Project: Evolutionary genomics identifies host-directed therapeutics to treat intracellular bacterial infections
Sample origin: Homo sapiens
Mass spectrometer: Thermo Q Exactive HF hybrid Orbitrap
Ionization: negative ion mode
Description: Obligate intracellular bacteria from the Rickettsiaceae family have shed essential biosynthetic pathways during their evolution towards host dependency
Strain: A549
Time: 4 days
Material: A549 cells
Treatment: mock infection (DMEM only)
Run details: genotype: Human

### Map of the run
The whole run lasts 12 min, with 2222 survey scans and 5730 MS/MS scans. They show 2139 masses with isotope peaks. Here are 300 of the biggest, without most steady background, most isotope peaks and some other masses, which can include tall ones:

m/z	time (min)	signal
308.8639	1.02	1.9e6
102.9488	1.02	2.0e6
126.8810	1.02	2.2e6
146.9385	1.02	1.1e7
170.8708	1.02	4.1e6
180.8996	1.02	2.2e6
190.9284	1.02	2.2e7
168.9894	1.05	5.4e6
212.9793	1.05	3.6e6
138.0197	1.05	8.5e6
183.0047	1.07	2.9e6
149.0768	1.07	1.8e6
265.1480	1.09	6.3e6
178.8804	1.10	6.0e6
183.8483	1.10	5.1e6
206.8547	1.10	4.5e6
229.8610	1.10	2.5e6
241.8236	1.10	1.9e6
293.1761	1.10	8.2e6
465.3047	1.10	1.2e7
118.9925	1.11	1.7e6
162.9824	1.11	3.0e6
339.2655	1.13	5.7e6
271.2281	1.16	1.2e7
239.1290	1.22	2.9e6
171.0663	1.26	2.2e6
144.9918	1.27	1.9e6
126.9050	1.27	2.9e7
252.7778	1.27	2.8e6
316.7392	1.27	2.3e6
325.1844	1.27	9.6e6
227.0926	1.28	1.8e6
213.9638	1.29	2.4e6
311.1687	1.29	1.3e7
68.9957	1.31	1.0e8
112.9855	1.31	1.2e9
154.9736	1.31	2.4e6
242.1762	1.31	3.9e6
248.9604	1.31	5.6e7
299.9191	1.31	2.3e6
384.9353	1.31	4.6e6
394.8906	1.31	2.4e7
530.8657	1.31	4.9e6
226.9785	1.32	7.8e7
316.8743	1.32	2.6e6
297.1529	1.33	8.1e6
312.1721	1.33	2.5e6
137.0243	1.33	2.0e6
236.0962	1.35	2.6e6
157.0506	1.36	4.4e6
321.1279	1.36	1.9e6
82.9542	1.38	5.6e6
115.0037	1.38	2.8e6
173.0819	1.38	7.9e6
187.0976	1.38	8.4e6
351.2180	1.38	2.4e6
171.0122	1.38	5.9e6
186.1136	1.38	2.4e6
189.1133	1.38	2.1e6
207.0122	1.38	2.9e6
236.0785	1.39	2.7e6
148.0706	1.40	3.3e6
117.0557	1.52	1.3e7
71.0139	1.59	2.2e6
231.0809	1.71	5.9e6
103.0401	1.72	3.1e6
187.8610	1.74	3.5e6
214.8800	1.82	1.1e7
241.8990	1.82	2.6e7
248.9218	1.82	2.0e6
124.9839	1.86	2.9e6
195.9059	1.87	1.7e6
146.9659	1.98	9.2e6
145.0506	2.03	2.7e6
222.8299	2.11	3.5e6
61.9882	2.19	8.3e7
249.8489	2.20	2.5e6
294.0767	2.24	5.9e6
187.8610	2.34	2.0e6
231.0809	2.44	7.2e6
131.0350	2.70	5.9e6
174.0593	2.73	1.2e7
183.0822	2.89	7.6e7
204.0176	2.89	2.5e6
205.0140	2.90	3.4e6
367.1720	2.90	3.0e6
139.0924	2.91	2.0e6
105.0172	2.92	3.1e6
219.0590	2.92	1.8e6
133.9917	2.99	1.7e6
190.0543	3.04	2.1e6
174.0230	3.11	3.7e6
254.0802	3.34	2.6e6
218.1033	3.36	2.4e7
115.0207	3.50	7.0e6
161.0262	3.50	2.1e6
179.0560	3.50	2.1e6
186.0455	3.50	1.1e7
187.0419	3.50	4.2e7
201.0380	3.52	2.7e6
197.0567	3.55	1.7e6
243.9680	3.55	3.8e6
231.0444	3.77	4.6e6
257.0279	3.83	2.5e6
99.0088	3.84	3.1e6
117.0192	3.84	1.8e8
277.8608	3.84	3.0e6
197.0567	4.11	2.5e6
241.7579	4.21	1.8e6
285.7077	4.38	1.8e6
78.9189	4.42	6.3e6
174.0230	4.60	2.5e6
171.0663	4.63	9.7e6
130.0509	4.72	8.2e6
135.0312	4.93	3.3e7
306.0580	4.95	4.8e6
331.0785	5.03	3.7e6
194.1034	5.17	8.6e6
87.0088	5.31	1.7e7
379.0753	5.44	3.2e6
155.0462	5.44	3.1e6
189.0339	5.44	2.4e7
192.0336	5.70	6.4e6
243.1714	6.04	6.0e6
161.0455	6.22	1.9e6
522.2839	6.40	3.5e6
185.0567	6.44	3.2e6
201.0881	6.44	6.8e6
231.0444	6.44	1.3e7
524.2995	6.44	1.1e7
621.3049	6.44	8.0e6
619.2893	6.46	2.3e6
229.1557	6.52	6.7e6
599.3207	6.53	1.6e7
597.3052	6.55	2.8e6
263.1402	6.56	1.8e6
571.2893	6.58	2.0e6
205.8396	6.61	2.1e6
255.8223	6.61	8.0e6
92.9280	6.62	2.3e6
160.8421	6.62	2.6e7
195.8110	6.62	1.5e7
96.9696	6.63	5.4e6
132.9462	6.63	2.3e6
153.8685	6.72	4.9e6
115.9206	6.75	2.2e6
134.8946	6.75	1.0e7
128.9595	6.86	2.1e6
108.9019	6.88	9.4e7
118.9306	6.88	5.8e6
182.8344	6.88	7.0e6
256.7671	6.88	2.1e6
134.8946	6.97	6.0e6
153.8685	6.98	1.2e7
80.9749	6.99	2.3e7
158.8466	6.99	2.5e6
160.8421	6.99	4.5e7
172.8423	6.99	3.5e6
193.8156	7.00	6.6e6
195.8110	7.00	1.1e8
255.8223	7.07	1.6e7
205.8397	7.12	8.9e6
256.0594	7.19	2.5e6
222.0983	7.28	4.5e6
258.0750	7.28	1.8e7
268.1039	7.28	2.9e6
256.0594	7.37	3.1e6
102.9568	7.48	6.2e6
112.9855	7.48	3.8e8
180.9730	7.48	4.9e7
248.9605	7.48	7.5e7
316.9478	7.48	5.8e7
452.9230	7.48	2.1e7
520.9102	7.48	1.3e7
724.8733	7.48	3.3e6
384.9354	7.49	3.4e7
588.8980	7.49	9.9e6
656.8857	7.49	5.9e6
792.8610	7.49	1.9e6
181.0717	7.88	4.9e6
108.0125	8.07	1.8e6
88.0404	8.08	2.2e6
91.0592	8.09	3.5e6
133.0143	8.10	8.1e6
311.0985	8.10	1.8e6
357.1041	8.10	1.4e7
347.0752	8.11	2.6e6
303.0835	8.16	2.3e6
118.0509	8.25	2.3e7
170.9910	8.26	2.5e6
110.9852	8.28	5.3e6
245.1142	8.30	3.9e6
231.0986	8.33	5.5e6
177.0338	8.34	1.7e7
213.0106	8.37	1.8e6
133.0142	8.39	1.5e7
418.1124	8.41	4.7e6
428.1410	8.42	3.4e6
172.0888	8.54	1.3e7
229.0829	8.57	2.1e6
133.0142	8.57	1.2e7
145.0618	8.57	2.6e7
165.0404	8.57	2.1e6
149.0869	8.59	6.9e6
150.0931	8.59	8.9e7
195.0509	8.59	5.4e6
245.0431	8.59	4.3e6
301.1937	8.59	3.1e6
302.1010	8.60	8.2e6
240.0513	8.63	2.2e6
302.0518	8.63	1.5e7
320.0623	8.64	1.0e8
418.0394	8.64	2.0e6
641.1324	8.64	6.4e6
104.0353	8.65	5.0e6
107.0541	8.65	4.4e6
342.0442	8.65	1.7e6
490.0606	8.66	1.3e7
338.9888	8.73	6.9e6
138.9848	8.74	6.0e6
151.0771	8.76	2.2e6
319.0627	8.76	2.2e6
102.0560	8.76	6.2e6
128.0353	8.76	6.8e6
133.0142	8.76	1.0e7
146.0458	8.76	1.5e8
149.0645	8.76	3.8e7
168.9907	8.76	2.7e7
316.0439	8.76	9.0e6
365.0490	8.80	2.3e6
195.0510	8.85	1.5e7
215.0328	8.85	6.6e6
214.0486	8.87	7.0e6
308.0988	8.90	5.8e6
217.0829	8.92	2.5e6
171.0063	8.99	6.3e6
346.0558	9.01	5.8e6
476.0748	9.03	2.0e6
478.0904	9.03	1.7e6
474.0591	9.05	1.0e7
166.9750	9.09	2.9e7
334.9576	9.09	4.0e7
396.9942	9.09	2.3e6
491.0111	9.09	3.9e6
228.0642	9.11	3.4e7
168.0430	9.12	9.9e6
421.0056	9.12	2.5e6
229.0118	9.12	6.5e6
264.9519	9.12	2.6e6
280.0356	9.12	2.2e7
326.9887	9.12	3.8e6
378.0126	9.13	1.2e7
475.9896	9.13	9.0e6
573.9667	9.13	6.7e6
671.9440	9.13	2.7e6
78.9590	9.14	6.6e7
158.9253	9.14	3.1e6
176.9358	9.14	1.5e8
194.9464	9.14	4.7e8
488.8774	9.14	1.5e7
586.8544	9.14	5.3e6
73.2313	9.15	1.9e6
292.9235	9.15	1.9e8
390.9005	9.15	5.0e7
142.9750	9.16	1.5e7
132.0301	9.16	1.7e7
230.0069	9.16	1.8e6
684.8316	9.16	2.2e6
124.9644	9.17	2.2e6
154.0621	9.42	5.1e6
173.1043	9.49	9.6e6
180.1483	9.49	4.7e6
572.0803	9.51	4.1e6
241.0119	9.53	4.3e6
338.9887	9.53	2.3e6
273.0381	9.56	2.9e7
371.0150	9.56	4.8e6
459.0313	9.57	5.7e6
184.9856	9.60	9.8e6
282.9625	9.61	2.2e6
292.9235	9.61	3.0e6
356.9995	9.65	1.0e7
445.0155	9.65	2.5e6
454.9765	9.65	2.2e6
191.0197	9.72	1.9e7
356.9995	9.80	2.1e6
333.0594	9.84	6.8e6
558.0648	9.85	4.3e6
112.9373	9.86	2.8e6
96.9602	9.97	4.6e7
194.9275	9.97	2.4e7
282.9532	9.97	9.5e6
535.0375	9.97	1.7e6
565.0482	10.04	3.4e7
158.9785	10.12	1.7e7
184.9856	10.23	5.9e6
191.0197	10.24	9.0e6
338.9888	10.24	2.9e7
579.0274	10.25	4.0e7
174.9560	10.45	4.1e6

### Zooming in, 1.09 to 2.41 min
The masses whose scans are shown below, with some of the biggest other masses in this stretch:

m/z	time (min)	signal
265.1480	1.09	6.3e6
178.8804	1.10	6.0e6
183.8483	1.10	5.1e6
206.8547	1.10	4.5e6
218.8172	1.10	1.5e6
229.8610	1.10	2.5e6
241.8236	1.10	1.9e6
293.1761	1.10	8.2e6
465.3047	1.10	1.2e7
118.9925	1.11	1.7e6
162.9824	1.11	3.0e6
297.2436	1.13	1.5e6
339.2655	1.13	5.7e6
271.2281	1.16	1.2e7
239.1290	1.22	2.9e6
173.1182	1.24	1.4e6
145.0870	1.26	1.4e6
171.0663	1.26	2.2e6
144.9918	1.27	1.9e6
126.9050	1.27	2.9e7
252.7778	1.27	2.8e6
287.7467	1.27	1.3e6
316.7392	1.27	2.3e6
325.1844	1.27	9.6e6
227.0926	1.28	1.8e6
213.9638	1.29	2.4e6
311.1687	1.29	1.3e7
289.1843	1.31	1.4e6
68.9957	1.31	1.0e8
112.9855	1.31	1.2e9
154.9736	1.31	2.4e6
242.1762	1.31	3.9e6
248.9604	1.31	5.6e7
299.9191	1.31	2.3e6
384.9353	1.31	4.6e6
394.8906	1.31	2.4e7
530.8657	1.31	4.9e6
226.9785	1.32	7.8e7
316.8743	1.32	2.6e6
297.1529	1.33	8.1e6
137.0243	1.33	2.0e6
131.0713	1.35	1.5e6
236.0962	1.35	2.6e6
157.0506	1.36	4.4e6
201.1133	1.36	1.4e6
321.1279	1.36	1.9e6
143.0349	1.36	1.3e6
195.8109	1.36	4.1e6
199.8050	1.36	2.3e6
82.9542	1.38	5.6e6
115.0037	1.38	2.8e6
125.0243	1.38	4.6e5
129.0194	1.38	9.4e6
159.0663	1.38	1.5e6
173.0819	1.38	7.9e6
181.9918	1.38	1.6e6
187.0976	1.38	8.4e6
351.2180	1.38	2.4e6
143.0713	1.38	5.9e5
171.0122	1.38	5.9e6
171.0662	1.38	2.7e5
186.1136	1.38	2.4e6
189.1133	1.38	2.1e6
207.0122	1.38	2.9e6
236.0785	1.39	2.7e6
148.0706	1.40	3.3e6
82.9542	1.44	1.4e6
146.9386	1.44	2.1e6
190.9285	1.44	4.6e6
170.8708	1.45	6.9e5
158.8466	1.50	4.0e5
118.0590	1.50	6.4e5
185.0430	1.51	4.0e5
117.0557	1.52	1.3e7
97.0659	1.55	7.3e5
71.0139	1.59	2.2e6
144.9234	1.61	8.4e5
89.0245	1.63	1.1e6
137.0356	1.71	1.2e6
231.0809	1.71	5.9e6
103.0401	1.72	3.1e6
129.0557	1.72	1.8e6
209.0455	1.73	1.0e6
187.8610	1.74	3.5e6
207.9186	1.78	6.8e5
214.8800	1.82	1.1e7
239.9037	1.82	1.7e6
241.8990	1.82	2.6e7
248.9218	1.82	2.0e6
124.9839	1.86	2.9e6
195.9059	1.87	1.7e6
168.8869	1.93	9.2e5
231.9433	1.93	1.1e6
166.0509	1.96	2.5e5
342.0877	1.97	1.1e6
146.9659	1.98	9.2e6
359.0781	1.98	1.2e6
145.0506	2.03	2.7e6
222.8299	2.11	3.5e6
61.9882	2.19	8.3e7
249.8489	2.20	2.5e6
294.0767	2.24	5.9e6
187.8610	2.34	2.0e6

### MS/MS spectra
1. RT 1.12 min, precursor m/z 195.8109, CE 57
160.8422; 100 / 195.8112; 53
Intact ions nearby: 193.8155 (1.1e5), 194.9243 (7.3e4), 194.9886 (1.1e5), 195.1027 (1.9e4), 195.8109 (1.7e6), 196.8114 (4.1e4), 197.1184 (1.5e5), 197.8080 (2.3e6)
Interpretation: Reads as inorganic or metal-containing ion. This scan alone may not settle the call.

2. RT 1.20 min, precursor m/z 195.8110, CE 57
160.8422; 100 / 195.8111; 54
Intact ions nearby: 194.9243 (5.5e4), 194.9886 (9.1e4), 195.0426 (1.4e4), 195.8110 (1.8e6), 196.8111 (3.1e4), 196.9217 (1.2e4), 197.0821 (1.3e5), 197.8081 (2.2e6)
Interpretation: Reads as inorganic or metal-containing ion.

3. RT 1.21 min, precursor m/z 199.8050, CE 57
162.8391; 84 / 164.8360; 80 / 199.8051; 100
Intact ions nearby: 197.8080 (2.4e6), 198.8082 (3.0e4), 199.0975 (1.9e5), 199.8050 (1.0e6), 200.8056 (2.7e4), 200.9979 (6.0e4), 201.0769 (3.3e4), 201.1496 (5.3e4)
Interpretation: Reads as inorganic or metal-containing ion.

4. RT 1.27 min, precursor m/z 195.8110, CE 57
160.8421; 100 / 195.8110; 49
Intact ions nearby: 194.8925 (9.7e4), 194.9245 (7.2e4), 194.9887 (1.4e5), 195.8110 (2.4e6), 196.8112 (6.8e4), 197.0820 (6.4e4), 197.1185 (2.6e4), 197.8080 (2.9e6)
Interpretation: Reads as inorganic or metal-containing ion. This scan alone may not settle the call.

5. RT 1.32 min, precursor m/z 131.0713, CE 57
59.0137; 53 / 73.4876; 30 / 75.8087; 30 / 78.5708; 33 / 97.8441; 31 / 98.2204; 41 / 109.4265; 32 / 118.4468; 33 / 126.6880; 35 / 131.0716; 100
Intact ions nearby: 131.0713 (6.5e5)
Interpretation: The ion is C6H11O3-. This scan alone may not settle the call. Much of the strong signal is not assigned to this ion.

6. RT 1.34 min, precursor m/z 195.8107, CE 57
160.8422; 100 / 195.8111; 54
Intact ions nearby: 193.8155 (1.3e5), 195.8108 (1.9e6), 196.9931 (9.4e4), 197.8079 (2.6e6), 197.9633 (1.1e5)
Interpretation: Reads as inorganic or metal-containing ion.

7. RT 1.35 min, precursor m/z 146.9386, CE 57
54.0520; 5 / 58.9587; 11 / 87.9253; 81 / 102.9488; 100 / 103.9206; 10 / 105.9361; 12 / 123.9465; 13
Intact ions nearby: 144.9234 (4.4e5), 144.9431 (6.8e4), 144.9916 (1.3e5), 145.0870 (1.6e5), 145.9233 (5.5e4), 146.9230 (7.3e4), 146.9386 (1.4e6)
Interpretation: Reads as inorganic or metal-containing ion.

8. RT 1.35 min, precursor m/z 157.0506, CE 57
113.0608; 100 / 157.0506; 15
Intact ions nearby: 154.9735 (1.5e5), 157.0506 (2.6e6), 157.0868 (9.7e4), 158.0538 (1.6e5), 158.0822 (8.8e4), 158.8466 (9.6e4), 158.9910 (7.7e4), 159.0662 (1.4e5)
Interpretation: C7H9O4-; most likely C7H10O4 as [M-H]-. No structure assigned.
Ranked candidates for C7H10O4 [M-H]-: 1,3-dimethylcyclopropane-1,2-dicarboxylic acid, CC1C(C(=O)O)C1(C)C(=O)O: 25%; 4-oxo-3-propan-2-yloxetane-2-carboxylic acid, CC(C)C1C(=O)OC1C(=O)O: 6%; none of these: 69%
Peak formulas, by exact mass: 157.0506 precursor; 113.0608 C6H9O2-

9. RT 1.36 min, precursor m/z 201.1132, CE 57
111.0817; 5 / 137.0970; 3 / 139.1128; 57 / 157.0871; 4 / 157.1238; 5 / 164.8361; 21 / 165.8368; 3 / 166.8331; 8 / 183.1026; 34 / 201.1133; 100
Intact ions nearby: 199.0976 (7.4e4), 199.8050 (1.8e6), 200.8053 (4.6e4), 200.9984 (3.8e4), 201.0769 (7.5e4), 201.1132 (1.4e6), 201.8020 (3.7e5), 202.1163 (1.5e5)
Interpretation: Likely Sebacic acid, O=C(O)CCCCCCCCC(=O)O (C10H18O4, [M-H]-). Likely class: Fatty Acyls.
Ranked candidates for C10H18O4 [M-H]-: Sebacic acid, O=C(O)CCCCCCCCC(=O)O: 79%; none of these: 21%
Peak formulas, by exact mass: 201.1133 precursor; 183.1026 C10H15O3-; 157.1238 C9H17O2-; 157.0871 C8H13O3-; 139.1128 C9H15O-; 137.0970 C9H13O-; 111.0817 C7H11O-

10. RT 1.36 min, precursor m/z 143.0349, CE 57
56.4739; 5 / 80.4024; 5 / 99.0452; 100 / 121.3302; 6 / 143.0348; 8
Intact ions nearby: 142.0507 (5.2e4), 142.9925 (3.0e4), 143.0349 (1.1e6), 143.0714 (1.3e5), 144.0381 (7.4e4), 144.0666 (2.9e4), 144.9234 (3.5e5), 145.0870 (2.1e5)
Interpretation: C6H7O4-; most likely C6H8O4 as [M-H]-. No structure assigned. This scan alone may not settle the call.
Peak formulas, by exact mass: 143.0348 precursor; 99.0452 C5H7O2-

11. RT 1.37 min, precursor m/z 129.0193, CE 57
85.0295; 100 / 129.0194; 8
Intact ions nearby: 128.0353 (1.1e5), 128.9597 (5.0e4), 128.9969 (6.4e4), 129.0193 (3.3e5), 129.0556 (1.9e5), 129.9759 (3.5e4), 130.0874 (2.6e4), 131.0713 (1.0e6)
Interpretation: C5H5O4-; most likely C5H6O4 as [M-H]-. No structure assigned. This scan alone may not settle the call.
Ranked candidates for C5H6O4 [M-H]-: Citraconic acid, CC(=CC(=O)O)C(=O)O: 29%; none of these: 71%
Peak formulas, by exact mass: 129.0194 precursor; 85.0295 C4H5O2-

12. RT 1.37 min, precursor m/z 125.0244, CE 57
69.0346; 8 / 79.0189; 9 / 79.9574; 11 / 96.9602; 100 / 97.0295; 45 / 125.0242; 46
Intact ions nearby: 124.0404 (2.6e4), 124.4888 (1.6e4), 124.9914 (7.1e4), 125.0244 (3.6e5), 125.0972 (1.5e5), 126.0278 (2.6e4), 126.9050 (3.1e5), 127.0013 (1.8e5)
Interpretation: The ion is C6H5O3-. Much of the strong signal is not assigned to this ion.

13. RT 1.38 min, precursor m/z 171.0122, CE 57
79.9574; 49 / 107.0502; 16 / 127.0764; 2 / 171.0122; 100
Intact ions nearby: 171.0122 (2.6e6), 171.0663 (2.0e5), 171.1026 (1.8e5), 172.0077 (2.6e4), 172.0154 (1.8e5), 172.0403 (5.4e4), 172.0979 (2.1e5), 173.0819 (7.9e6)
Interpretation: Likely p-Toluenesulfonic acid, Cc1ccc(S(=O)(=O)O)cc1 (C7H8O3S, [M-H]-). Likely class: Benzene and substituted derivatives.
Ranked candidates for C7H8O3S [M-H]-: p-Toluenesulfonic acid, Cc1ccc(S(=O)(=O)O)cc1: 88%; 2-Methylbenzenesulfonic acid, Cc1ccccc1S(=O)(=O)O: 5%; none of these: 7%
Peak formulas, by exact mass: 171.0122 precursor; 107.0502 C7H7O-

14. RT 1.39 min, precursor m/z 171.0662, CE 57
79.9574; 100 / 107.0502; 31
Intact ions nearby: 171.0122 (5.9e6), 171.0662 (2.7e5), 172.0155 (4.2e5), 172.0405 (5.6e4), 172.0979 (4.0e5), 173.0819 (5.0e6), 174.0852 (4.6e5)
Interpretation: The ion is C8H11O4-. The spectrum may be mixed.

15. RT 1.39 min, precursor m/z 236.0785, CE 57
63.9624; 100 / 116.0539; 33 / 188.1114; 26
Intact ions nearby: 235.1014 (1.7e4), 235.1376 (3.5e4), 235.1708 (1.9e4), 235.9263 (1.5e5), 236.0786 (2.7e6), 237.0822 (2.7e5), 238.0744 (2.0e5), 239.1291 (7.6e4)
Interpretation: Ion formula probably C9H18NO2S2-.
Ranked candidates for C9H19NO2S2 [M-H]-: CCCCN(CCCC)C(=S)S(=O)O (in silico): 14%; none of these: 86%
Peak formulas, by exact mass: 188.1114 C9H18NOS-; 116.0539 C5H10NS-

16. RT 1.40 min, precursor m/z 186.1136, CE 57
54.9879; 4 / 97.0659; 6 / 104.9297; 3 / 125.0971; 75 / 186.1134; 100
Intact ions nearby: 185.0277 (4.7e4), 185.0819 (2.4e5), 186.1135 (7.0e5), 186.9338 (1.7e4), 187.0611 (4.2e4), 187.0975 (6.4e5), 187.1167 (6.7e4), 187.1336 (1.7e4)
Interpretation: C9H16NO3-; most likely C9H17NO3 as [M-H]-. No structure assigned.
Peak formulas, by exact mass: 186.1134 precursor; 125.0971 C8H13O-; 97.0659 C6H9O-

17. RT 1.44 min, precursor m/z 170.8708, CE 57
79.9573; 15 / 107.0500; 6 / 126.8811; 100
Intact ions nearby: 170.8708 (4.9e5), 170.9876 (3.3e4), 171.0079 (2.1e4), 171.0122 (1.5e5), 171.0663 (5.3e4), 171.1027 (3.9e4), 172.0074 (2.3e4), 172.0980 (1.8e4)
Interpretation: Reads as inorganic or metal-containing ion.

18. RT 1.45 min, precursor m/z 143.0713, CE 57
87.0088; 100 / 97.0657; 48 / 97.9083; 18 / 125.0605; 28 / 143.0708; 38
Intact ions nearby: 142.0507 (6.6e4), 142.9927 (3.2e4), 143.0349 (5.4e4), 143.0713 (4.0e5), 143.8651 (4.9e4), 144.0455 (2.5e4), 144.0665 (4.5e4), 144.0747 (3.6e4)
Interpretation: The ion is C7H11O3-. This scan alone may not settle the call.
Peak formulas, by exact mass: 143.0708 precursor; 125.0605 C7H9O2-; 97.0657 C6H9O-; 87.0088 C3H3O3-

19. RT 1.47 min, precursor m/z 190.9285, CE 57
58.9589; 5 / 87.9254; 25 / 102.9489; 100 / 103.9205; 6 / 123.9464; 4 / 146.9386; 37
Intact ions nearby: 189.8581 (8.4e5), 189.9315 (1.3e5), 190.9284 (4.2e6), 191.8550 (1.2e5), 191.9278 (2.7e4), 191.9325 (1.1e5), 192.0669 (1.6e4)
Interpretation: Reads as inorganic or metal-containing ion.

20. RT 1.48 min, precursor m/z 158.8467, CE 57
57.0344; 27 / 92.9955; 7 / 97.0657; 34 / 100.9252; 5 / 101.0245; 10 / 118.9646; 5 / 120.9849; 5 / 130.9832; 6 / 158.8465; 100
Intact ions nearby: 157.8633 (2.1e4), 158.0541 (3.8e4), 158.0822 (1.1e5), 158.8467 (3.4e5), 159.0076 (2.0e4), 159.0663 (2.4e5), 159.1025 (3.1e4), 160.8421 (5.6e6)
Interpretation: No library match. No formula scored well.

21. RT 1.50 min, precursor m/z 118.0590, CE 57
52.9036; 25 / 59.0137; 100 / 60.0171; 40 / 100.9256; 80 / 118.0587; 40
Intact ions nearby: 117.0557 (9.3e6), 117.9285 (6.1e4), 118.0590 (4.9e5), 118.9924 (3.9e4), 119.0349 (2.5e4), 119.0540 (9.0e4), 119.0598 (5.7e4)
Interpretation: The ion is C5H9O3-. What was isolated is the M+1 isotope of that ion.

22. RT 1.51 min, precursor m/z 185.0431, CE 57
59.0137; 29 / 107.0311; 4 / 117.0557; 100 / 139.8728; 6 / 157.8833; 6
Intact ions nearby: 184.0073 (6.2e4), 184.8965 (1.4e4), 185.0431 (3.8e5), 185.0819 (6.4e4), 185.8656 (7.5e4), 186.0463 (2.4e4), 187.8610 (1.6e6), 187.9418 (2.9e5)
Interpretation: C6H10NaO5-; most likely C5H10O3 as [M-H+HCOONa]-. No structure assigned. This ion alone may not settle the call.
Peak formulas, by exact mass: 117.0557 C5H9O3-; 59.0137 C2H3O2-

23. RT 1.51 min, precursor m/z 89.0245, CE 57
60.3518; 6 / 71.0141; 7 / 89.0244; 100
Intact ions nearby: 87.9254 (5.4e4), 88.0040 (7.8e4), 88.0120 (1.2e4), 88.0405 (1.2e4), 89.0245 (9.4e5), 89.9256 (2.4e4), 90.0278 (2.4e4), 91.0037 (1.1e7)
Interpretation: The ion is C3H5O3-. This ion alone may not settle the call.
Peak formulas, by exact mass: 89.0244 precursor; 71.0141 C3H3O2-

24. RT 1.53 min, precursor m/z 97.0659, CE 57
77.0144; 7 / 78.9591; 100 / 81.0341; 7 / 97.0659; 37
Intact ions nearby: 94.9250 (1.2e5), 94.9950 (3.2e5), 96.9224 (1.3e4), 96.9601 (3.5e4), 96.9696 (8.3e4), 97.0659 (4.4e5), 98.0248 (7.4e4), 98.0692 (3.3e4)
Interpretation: The ion is C6H9O-. This scan alone may not settle the call. Much of the strong signal is not assigned to this ion.

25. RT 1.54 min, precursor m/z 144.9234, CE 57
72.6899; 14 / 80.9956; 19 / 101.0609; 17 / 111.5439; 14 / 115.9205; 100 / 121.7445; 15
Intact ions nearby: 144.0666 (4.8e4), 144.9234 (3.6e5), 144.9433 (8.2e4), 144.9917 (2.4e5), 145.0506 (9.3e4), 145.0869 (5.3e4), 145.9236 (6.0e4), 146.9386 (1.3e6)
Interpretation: Reads as inorganic or metal-containing ion. This scan alone may not settle the call. The spectrum may be mixed.

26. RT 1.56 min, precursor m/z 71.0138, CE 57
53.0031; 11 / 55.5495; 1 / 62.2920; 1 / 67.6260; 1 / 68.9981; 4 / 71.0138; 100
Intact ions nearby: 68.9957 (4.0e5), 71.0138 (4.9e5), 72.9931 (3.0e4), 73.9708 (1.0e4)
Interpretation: C3H3O2-; most likely C3H4O2 as [M-H]-. No structure assigned.
Ranked candidates for C3H4O2 [M-H]-: Acrylic acid, C=CC(=O)O: 43%; Malondialdehyde, O=CCC=O: 11%; 2-Hydroxyprop-2-enal, C=C(O)C=O: 9%; cycloprop-2-ene-1,2-diol, OC1=CC1O: 7%; 3-methylideneoxiran-2-ol, C=C1OC1O: 5%; none of these: 25%
Peak formulas, by exact mass: 71.0138 precursor; 53.0031 C3HO-

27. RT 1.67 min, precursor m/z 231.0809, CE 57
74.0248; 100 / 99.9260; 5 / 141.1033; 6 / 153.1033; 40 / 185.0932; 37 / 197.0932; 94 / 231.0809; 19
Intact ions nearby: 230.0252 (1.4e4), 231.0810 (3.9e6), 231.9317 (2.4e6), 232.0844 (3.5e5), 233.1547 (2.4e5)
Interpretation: The ion is C9H15N2O3S-. Likely class: Carboxylic acids and derivatives.
Peak formulas, by exact mass: 231.0809 precursor; 197.0932 C9H13N2O3-; 185.0932 C8H13N2O3-; 153.1033 C8H13N2O-; 141.1033 C7H13N2O-; 74.0248 C2H4NO2-

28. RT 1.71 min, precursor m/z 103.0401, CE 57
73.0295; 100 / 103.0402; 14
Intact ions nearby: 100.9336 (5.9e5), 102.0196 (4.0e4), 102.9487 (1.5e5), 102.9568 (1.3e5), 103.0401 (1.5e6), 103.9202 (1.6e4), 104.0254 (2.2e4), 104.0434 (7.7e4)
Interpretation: The ion is C4H7O3-.
Peak formulas, by exact mass: 103.0402 precursor; 73.0295 C3H5O2-

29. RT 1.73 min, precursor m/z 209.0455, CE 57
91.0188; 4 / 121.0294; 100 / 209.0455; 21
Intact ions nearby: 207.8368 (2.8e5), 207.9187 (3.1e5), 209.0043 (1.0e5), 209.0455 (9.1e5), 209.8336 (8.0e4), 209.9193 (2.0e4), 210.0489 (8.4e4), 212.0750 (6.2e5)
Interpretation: C10H9O5-; most likely C10H10O5 as [M-H]-. No structure assigned. Likely class: Benzene and substituted derivatives.
Ranked candidates for C10H10O5 [M-H]-: 4-[(2-hydroxyethoxy)carbonyl]benzoic acid, O=C(O)c1ccc(C(=O)OCCO)cc1: 45%; O=C1OCCOC(O)(O)c2ccc1cc2: 3%; none of these: 52%
Peak formulas, by exact mass: 209.0455 precursor; 121.0294 C7H5O2-

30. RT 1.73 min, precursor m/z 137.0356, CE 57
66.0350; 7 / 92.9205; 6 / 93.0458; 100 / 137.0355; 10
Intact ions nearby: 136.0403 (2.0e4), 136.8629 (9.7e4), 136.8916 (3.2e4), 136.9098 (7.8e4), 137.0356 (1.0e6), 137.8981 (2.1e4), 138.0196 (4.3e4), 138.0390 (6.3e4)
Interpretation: C6H5N2O2-; most likely C6H6N2O2 as [M-H]-. No structure assigned.
Ranked candidates for C6H6N2O2 [M-H]-: 2-aminonicotinic acid, Nc1ncccc1C(=O)O: 31%; Urocanic acid, O=C(O)C=Cc1cnc[nH]1: 8%; 6-aminonicotinic acid, Nc1ccc(C(=O)O)cn1: 6%; none of these: 55%
Peak formulas, by exact mass: 137.0355 precursor; 93.0458 C5H5N2-; 66.0350 C4H4N-

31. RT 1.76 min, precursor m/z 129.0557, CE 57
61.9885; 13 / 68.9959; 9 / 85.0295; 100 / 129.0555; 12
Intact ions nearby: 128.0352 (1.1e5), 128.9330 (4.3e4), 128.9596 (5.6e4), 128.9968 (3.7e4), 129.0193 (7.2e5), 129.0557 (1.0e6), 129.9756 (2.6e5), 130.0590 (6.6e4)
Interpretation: The ion is C6H9O3-.
Peak formulas, by exact mass: 129.0555 precursor; 85.0295 C4H5O2-

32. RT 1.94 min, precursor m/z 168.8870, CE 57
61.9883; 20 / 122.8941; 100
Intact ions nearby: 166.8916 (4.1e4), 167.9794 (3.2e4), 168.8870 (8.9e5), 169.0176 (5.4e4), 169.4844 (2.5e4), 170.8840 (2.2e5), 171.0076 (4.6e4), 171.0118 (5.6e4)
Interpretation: Reads as inorganic or metal-containing ion. This scan alone may not settle the call.

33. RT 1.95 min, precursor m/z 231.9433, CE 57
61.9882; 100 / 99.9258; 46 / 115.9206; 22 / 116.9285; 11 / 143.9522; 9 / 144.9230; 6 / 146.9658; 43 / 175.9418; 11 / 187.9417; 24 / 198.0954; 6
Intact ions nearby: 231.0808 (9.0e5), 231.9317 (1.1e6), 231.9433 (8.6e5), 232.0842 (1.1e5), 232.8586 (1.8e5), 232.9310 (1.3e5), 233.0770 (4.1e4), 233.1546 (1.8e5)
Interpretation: Reads as inorganic or metal-containing ion. The spectrum may be mixed.

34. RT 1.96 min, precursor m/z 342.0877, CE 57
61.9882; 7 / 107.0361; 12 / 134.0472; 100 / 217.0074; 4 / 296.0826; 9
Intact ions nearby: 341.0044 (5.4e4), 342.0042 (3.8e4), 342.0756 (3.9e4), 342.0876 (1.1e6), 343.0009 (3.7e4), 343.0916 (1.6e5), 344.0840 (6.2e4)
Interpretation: The ion is C12H16N5O5S-.
Peak formulas, by exact mass: 296.0826 C11H14N5O3S-; 134.0472 C5H4N5-; 107.0361 C4H3N4-

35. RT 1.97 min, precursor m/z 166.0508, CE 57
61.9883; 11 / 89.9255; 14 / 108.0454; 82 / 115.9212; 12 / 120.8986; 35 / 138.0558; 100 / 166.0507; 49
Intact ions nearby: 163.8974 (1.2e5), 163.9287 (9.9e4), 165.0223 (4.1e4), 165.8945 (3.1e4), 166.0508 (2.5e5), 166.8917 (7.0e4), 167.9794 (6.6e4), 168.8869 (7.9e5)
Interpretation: The ion is C8H8NO3-. Likely class: Pyridines and derivatives.
Peak formulas, by exact mass: 166.0507 precursor; 138.0558 C7H8NO2-; 108.0454 C6H6NO-

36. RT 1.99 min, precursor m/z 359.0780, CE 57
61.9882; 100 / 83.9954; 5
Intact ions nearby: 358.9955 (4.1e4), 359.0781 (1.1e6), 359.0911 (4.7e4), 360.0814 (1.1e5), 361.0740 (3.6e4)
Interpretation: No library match. Candidate ion formulas, none certain: C10H21N2O8P2- 0.28.

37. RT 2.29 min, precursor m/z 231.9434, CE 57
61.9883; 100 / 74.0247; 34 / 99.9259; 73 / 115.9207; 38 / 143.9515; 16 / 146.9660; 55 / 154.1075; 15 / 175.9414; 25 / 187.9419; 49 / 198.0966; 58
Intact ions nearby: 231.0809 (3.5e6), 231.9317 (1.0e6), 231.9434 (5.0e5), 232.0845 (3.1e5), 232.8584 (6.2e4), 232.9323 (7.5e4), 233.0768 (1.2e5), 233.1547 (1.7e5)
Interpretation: Reads as inorganic or metal-containing ion. The spectrum may be mixed.

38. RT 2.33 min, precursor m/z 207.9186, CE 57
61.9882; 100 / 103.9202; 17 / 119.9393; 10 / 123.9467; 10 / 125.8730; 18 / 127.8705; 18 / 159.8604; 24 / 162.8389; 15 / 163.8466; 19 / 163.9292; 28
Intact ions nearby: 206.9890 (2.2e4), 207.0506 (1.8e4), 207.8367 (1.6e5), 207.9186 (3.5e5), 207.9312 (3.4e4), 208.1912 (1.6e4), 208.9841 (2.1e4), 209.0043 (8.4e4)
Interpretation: Reads as inorganic or metal-containing ion.

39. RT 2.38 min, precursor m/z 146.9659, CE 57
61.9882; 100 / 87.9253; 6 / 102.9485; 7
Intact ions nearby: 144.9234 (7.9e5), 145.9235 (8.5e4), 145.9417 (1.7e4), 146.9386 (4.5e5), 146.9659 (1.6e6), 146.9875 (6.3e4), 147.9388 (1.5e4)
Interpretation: Reads as inorganic or metal-containing ion. This scan alone may not settle the call.

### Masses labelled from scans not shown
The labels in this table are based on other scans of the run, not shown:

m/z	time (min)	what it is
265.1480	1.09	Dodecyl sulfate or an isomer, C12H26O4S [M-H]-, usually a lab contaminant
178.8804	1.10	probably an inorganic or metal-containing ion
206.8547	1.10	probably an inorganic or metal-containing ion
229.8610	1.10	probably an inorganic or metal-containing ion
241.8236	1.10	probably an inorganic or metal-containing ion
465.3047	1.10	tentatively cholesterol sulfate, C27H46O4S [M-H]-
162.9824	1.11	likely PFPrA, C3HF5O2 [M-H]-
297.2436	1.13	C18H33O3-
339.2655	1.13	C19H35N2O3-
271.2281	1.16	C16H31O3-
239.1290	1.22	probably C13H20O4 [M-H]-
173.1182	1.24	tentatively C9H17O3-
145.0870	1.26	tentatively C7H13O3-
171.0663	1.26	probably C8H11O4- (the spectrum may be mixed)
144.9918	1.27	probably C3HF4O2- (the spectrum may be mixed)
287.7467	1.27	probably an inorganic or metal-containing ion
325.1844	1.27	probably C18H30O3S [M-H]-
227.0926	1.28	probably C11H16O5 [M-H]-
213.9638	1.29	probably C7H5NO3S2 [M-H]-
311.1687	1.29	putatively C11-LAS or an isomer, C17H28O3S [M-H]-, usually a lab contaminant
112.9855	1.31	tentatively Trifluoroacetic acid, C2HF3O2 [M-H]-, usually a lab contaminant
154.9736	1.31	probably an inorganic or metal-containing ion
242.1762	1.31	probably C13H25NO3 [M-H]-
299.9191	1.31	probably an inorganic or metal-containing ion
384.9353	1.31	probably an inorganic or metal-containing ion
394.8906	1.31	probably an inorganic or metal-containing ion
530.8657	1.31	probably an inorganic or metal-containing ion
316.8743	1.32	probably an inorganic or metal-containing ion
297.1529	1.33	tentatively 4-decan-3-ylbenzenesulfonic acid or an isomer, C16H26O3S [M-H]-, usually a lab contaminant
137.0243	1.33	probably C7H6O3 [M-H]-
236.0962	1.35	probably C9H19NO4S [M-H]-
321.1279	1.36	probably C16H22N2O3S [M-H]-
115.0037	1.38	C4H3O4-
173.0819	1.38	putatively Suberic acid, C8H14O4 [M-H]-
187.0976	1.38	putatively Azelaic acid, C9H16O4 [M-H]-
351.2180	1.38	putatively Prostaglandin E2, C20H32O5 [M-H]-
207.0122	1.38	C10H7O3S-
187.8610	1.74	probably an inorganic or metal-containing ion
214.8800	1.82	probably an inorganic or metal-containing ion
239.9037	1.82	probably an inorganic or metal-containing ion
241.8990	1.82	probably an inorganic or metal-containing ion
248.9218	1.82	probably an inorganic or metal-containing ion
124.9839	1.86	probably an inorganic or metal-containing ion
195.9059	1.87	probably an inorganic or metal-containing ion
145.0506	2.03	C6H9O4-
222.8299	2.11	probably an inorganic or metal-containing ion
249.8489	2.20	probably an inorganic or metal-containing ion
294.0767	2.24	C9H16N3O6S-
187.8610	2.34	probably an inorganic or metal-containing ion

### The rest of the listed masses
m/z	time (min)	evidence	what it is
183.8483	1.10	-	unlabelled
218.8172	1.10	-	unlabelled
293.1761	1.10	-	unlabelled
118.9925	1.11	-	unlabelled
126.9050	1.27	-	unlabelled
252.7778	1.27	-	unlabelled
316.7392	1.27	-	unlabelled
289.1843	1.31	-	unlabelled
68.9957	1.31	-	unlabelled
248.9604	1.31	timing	probably [2M+Na-2H]- of the molecule that gives 112.9855 (tentatively Trifluoroacetic acid), usually a lab contaminant
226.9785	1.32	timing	probably [2M-H]- of the molecule that gives 112.9855 (tentatively Trifluoroacetic acid), usually a lab contaminant
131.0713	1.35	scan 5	probably C6H11O3- (the spectrum may be mixed)
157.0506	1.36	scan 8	probably C7H10O4 [M-H]-
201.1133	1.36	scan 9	likely Sebacic acid, C10H18O4 [M-H]-
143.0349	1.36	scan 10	probably C6H8O4 [M-H]-
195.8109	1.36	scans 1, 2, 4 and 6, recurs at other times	probably an inorganic or metal-containing ion (perhaps background, or a peak's tail)
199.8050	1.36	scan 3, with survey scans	probably an isotope peak of 197.8080
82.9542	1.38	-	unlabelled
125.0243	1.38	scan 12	probably C6H5O3- (the spectrum may be mixed)
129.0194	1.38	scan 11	probably C5H6O4 [M-H]-
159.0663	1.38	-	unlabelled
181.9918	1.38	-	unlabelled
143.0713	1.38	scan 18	probably C7H11O3-
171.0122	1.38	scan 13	likely p-Toluenesulfonic acid, C7H8O3S [M-H]-, usually a lab contaminant
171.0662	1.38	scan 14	probably C8H11O4- (the spectrum may be mixed)
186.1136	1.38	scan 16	probably C9H17NO3 [M-H]-
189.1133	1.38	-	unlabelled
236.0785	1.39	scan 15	tentatively C9H18NO2S2-
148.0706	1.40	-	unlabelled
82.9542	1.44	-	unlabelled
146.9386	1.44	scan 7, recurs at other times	probably an inorganic or metal-containing ion (perhaps background, or a peak's tail)
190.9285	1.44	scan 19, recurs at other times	probably an inorganic or metal-containing ion (perhaps background, or a peak's tail)
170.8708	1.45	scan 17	probably an inorganic or metal-containing ion
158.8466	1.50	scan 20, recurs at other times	unlabelled (perhaps background, or a peak's tail)
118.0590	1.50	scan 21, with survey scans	probably an isotope peak of 117.0557
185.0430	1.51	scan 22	probably C5H10O3 [M-H+HCOONa]-
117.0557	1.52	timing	probably [M-H]- of the molecule that gives 185.0430 (C5H10O3)
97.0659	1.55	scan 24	probably C6H9O- (the spectrum may be mixed)
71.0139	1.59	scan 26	probably C3H4O2 [M-H]-
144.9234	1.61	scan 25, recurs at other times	probably an inorganic or metal-containing ion (perhaps background, or a peak's tail)
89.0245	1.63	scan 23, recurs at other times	probably C3H5O3- (perhaps background, or a peak's tail)
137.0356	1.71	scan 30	probably C6H6N2O2 [M-H]-
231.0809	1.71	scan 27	C9H15N2O3S-
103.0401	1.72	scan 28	C4H7O3-
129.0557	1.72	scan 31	C6H9O3-
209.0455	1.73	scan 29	probably C10H10O5 [M-H]-
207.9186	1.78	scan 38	probably an inorganic or metal-containing ion
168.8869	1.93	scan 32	probably an inorganic or metal-containing ion
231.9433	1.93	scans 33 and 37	probably an inorganic or metal-containing ion
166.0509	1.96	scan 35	C8H8NO3-
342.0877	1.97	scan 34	C12H16N5O5S-
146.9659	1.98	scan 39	probably an inorganic or metal-containing ion
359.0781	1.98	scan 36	unlabelled
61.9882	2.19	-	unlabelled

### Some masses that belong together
- At 1.31 min, 3 masses probably come from one molecule, tentatively Trifluoroacetic acid (C2HF3O2), usually a lab contaminant: 112.9855 [M-H]-, 226.9785 [2M-H]- and 248.9604 [2M+Na-2H]-.
- At 1.51 min, 2 masses probably come from one molecule, C5H10O3: 185.0430 [M-H+HCOONa]- and 117.0557 [M-H]-.